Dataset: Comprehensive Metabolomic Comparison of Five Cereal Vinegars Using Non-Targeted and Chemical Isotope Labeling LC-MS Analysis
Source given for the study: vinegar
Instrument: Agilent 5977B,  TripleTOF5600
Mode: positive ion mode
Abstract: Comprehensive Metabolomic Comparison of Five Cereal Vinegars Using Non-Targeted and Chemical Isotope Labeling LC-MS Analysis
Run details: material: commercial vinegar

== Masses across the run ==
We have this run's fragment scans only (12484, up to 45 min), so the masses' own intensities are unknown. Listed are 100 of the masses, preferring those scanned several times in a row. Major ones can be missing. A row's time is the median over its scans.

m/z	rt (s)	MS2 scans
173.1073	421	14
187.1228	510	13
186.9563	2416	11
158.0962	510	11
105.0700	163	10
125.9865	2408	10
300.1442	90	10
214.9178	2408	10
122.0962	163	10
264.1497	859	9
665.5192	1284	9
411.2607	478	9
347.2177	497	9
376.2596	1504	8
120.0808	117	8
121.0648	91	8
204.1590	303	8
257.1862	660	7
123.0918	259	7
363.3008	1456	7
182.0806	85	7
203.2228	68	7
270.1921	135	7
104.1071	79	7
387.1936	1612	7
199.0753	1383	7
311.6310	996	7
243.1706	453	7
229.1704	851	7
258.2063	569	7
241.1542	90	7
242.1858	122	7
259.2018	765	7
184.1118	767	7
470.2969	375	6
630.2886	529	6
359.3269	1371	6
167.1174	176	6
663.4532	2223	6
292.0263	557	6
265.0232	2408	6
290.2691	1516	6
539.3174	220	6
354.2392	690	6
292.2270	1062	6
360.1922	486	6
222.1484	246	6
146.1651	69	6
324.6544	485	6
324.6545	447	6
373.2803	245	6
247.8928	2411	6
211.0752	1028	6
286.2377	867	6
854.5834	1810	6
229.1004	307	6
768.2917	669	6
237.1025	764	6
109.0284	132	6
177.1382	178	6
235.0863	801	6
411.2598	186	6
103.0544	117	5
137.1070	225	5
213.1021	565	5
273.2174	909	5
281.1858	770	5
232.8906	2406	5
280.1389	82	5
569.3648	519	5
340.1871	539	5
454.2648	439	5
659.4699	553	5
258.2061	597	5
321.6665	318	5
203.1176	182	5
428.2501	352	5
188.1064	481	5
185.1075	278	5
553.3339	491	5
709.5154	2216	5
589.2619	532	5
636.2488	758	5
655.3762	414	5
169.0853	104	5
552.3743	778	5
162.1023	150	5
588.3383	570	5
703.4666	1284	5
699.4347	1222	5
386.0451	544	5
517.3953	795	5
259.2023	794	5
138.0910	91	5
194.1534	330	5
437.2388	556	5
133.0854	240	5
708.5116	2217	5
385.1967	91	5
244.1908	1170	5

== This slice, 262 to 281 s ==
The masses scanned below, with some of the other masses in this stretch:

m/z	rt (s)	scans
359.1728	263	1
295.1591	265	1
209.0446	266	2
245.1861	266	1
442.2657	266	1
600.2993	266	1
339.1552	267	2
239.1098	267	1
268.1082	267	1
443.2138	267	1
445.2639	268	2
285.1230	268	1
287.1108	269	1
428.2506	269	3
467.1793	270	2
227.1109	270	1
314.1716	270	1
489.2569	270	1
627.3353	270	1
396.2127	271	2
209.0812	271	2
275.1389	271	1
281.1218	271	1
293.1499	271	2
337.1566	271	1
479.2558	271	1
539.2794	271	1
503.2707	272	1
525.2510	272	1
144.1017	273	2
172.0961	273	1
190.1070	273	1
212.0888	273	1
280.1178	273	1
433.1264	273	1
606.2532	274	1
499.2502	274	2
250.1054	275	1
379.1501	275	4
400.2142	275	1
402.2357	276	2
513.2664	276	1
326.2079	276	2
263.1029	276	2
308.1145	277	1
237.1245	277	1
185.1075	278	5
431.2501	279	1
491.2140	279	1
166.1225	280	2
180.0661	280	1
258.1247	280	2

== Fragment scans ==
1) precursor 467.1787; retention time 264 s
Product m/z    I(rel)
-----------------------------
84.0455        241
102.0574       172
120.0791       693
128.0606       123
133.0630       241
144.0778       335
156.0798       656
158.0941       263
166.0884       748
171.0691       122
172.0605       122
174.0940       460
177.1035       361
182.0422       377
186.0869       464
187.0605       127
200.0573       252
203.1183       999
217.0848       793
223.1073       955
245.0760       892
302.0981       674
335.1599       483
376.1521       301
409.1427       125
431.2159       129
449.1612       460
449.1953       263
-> C20H27N4O9+; most likely C20H26N4O9 as [M+H]+. No structure assigned. Class: Polypeptides. This scan alone may not settle the call.
Peaks:
m/z 84.0455 C4H6NO+
m/z 133.0630 C7H7N3+•
m/z 156.0798 C11H10N+
m/z 171.0691 C11H9NO+•
m/z 172.0605 C7H10NO4+
m/z 177.1035 C10H13N2O+
m/z 186.0869 C7H12N3O3+
m/z 200.0573 C11H8N2O2+•
m/z 203.1183 C12H15N2O+
m/z 223.1073 C11H15N2O3+
m/z 245.0760 C9H13N2O6+
m/z 302.0981 C11H16N3O7+
m/z 335.1599 C17H23N2O5+
m/z 376.1521 C18H22N3O6+

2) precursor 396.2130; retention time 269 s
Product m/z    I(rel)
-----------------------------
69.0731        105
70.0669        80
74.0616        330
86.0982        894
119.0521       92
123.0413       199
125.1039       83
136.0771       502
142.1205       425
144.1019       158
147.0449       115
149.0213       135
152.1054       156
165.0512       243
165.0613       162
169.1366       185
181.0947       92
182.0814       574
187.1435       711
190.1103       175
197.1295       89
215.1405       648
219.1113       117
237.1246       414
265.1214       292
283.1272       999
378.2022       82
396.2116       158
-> Tentatively Ile-Thr-Tyr, CCC(C)C(N)C(=O)NC(C(=O)NC(Cc1ccc(O)cc1)C(=O)O)C(C)O or a related isomer (C19H29N3O6, [M+H]+). Class: Polypeptides.
Candidates for C19H29N3O6 [M+H]+, with the chance of each:
Ile-Thr-Tyr, CCC(C)C(N)C(=O)NC(C(=O)NC(Cc1ccc(O)cc1)C(=O)O)C(C)O (8%)
Leu-Thr-Tyr, CC(C)CC(N)C(=O)NC(C(=O)NC(Cc1ccc(O)cc1)C(=O)O)C(C)O (6%)
none of these (86%)
Peaks:
m/z 144.1019 C7H14NO2+
m/z 147.0449 C9H7O2+
m/z 165.0512 C4H9N2O5+
m/z 182.0814 C9H12NO3+
m/z 187.1435 C9H19N2O2+
m/z 190.1103 C11H14N2O+•
m/z 197.1295 C10H17N2O2+
m/z 215.1405 C10H19N2O3+
m/z 219.1113 C12H15N2O2+
m/z 237.1246 C12H17N2O3+
m/z 265.1214 C18H17O2+
m/z 283.1272 C13H19N2O5+
m/z 378.2022 C19H28N3O5+
m/z 396.2116 C19H30N3O6+ (precursor)

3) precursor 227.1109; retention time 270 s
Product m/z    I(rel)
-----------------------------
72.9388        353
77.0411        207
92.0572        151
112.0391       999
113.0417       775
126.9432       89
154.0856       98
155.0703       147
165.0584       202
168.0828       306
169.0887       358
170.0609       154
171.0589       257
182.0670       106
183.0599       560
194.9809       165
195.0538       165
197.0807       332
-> Ion formula probably C11H16NO4+. The selected precursor is its M+1 isotope peak.

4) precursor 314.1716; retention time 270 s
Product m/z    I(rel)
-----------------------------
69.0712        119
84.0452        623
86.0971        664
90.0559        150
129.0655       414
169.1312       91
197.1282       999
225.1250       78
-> Composition C14H24N3O5+; not identified further.
Peaks:
m/z 84.0452 C4H6NO+
m/z 86.0971 C5H12N+
m/z 90.0559 C3H8NO2+
m/z 129.0655 C5H9N2O2+
m/z 197.1282 C10H17N2O2+
m/z 225.1250 C11H17N2O3+

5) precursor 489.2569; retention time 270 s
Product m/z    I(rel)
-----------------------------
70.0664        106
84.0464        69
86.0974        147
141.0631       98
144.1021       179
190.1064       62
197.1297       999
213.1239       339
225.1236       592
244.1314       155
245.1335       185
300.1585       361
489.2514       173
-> Small ions: 86.0974 C5H12N+, 70.0664 C4H8N+.

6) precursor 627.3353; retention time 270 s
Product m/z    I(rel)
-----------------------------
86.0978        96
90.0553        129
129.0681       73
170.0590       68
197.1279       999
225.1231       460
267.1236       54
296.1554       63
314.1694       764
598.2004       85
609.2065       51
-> Ion formula probably C28H47N6O10+. This ion alone may not settle the call.
Peaks:
m/z 90.0553 C3H8NO2+
m/z 197.1279 C10H17N2O2+
m/z 225.1231 C11H17N2O3+
m/z 296.1554 C9H22N5O6+

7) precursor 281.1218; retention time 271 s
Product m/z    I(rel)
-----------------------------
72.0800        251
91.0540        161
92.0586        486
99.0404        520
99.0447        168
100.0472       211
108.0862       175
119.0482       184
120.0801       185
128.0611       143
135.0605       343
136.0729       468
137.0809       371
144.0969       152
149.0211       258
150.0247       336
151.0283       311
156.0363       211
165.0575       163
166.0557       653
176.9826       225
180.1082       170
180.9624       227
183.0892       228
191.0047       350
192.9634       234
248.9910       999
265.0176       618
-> Ion formula probably C14H18NO5+. The selected precursor is its M+1 isotope peak.

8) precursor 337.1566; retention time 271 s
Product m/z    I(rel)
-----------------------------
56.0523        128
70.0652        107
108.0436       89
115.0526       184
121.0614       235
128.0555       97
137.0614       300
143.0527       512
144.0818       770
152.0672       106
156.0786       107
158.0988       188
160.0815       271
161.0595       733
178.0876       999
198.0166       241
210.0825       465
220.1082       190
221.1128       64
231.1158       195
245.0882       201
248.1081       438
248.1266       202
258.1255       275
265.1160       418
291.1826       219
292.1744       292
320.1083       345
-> Small ions: 144.0818 C10H10N+, 70.0652 C4H8N+.

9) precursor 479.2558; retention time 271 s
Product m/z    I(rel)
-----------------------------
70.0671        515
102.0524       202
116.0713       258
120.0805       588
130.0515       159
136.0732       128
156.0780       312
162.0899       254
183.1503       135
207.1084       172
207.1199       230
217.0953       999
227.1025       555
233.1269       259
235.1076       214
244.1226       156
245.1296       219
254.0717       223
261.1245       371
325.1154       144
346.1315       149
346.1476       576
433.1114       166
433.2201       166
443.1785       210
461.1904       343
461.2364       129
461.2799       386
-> Small ions: 120.0805 C8H10N+, 116.0713 C5H10NO2+.

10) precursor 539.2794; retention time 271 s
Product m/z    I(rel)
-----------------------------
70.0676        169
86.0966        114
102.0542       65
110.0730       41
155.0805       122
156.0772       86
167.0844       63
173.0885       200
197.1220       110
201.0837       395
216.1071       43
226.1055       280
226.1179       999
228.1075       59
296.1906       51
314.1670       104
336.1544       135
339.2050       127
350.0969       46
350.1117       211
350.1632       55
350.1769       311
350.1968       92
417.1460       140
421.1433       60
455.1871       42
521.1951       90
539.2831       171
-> Small ions: 102.0542 C4H8NO2+, 86.0966 C5H12N+.

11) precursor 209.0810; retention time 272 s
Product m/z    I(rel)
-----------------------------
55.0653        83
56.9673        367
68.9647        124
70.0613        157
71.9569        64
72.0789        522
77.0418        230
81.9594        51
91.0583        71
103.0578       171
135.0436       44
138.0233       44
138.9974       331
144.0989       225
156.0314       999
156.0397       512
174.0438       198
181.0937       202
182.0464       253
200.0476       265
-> Ion formula probably C11H13O4+. This ion alone may not settle the call. Much of the strong signal is not assigned to this ion.

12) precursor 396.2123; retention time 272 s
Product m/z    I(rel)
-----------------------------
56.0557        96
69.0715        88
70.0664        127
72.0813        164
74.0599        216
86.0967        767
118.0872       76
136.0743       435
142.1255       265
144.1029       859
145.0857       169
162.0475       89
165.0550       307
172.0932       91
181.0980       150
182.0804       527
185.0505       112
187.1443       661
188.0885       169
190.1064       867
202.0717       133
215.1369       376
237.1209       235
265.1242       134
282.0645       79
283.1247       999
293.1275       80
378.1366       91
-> Ion formula probably C19H30N3O6+.
Candidates for C19H29N3O6 [M+H]+, with the chance of each:
Thr-Ile-Tyr, CCC(C)C(NC(=O)C(N)C(C)O)C(=O)NC(Cc1ccc(O)cc1)C(=O)O (9%)
Leu-Thr-Tyr, CC(C)CC(N)C(=O)NC(C(=O)NC(Cc1ccc(O)cc1)C(=O)O)C(C)O (7%)
Ile-Thr-Tyr, CCC(C)C(N)C(=O)NC(C(=O)NC(Cc1ccc(O)cc1)C(=O)O)C(C)O (6%)
CCC(C)C(N)C(=O)NC(CCO)C(=O)NC(Cc1ccc(O)cc1)C(=O)O (in silico) (3%)
none of these (75%)
Peaks:
m/z 72.0813 C4H10N+
m/z 74.0599 C3H8NO+
m/z 86.0967 C5H12N+
m/z 118.0872 C5H12NO2+
m/z 144.1029 C7H14NO2+
m/z 145.0857 C7H13O3+
m/z 165.0550 C9H9O3+
m/z 181.0980 C9H13N2O2+
m/z 182.0804 C9H12NO3+
m/z 187.1443 C9H19N2O2+
m/z 190.1064 C8H16NO4+
m/z 202.0717 C8H12NO5+
m/z 265.1242 C18H17O2+
m/z 293.1275 C18H17N2O2+

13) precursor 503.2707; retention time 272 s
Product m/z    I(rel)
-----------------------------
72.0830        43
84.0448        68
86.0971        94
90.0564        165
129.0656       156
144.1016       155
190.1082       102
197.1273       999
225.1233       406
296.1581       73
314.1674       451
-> Small ions: 129.0656 C5H9N2O2+, 86.0971 C5H12N+, 84.0448 C4H6NO+.

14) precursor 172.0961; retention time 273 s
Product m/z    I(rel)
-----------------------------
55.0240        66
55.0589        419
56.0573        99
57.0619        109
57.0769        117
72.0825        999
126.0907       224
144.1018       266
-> Composition C8H14NO3+; not identified further. This ion alone may not settle the call. Much of the strong signal is not assigned to this ion.

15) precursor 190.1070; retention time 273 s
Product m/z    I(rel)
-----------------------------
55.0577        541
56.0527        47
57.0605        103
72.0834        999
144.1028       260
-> Ion formula probably C8H16NO4+. This ion alone may not settle the call. Much of the strong signal is not assigned to this ion.

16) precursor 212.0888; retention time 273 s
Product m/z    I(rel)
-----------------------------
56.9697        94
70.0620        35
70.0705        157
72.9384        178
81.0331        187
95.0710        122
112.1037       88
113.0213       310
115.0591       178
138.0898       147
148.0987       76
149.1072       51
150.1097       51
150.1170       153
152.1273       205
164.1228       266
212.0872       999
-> Losses from the precursor: C2H2O3 to 138.0898.

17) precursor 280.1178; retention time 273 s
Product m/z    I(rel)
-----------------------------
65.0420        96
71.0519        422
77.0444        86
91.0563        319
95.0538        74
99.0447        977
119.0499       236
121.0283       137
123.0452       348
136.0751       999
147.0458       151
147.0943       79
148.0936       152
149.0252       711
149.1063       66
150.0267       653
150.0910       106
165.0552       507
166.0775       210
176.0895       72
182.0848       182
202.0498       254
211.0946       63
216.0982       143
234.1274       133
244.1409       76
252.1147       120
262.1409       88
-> C14H18NO5+; most likely C14H17NO5 as [M+H]+. No structure assigned. Class: Carboxylic acids and derivatives.
Candidates for C14H17NO5 [M+H]+, with the chance of each:
CC(=O)CCC(=O)NC(Cc1ccc(O)cc1)C(=O)O (in silico) (10%)
none of these (90%)
Peaks:
m/z 99.0447 C5H7O2+
m/z 119.0499 C8H7O+
m/z 121.0283 C7H5O2+
m/z 123.0452 C7H7O2+
m/z 136.0751 C8H10NO+
m/z 150.0910 C9H12NO+
m/z 165.0552 C9H9O3+
m/z 166.0775 C13H10+•
m/z 202.0498 C11H8NO3+

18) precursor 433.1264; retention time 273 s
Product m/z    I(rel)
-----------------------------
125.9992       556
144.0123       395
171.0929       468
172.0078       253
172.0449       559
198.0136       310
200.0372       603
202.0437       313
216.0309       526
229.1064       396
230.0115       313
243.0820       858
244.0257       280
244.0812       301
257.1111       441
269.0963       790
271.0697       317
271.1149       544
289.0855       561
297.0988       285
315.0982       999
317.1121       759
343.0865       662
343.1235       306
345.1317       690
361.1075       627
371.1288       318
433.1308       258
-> Formula candidates: C17H25N2O9S+, score 0.22.

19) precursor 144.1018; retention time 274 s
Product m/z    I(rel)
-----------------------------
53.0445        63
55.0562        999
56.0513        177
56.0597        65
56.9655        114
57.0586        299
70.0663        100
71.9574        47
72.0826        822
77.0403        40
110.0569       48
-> Composition C7H14NO2+; not identified further. Much of the strong signal is not assigned to this ion.

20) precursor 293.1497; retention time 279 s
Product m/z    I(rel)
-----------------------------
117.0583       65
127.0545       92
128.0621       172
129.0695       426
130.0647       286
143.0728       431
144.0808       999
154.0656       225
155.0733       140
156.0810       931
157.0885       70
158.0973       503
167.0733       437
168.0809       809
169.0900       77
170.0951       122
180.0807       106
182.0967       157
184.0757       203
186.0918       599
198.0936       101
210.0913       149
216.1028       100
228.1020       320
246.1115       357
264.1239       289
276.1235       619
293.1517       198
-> C15H21N2O4+; most likely C15H20N2O4 as [M+H]+. No structure assigned.
Peaks:
m/z 127.0545 C10H7+
m/z 128.0621 C10H8+•
m/z 129.0695 C10H9+
m/z 130.0647 C9H8N+
m/z 143.0728 C10H9N+•
m/z 144.0808 C10H10N+
m/z 154.0656 C11H8N+
m/z 155.0733 C11H9N+•
m/z 156.0810 C11H10N+
m/z 158.0973 C11H12N+
m/z 167.0733 C12H9N+•
m/z 168.0809 C12H10N+
m/z 180.0807 C13H10N+
m/z 182.0967 C13H12N+
m/z 184.0757 C12H10NO+
m/z 186.0918 C12H12NO+
m/z 210.0913 C14H12NO+
m/z 216.1028 C13H14NO2+
m/z 228.1020 C14H14NO2+
m/z 246.1115 C14H16NO3+
m/z 264.1239 C14H18NO4+
m/z 276.1235 C15H18NO4+
m/z 293.1517 C15H21N2O4+ (precursor)

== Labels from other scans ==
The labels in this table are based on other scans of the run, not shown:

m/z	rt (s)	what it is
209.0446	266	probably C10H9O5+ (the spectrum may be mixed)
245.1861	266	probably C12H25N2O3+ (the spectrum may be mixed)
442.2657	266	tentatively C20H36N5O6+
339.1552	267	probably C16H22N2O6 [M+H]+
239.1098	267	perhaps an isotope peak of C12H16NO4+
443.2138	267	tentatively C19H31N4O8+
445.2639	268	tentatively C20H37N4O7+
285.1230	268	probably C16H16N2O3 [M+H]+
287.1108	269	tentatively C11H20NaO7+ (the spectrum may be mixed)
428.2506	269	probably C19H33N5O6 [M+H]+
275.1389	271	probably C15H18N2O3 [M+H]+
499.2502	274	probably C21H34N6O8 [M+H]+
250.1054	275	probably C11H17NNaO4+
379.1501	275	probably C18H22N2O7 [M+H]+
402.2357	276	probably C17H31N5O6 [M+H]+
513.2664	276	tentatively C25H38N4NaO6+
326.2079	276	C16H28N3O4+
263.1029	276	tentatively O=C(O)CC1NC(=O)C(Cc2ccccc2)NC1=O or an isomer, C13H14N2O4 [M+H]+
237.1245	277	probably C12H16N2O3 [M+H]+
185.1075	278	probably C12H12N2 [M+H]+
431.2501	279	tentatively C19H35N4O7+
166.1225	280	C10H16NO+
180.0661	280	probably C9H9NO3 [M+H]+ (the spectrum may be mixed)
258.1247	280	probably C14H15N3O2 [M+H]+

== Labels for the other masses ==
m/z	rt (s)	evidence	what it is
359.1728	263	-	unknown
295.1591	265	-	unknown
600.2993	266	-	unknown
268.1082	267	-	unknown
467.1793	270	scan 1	probably C20H26N4O9 [M+H]+
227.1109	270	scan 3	perhaps an isotope peak of C11H16NO4+
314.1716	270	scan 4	C14H24N3O5+
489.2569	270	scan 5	unknown
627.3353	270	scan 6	tentatively C28H47N6O10+
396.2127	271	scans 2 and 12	tentatively Ile-Thr-Tyr or an isomer, C19H29N3O6 [M+H]+
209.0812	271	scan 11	tentatively C11H13O4+ (the spectrum may be mixed)
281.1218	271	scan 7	perhaps an isotope peak of C14H18NO5+
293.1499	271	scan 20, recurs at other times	probably C15H20N2O4 [M+H]+ (perhaps background, or a peak's tail)
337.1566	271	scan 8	unknown
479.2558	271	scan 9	unknown
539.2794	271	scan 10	unknown
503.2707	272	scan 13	unknown
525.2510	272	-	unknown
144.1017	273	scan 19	probably C7H14NO2+ (the spectrum may be mixed)
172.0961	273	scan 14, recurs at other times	probably C8H14NO3+ (the spectrum may be mixed) (perhaps background, or a peak's tail)
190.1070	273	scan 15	tentatively C8H16NO4+ (the spectrum may be mixed)
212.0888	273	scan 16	unknown
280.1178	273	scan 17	probably C14H17NO5 [M+H]+
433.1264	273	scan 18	unknown
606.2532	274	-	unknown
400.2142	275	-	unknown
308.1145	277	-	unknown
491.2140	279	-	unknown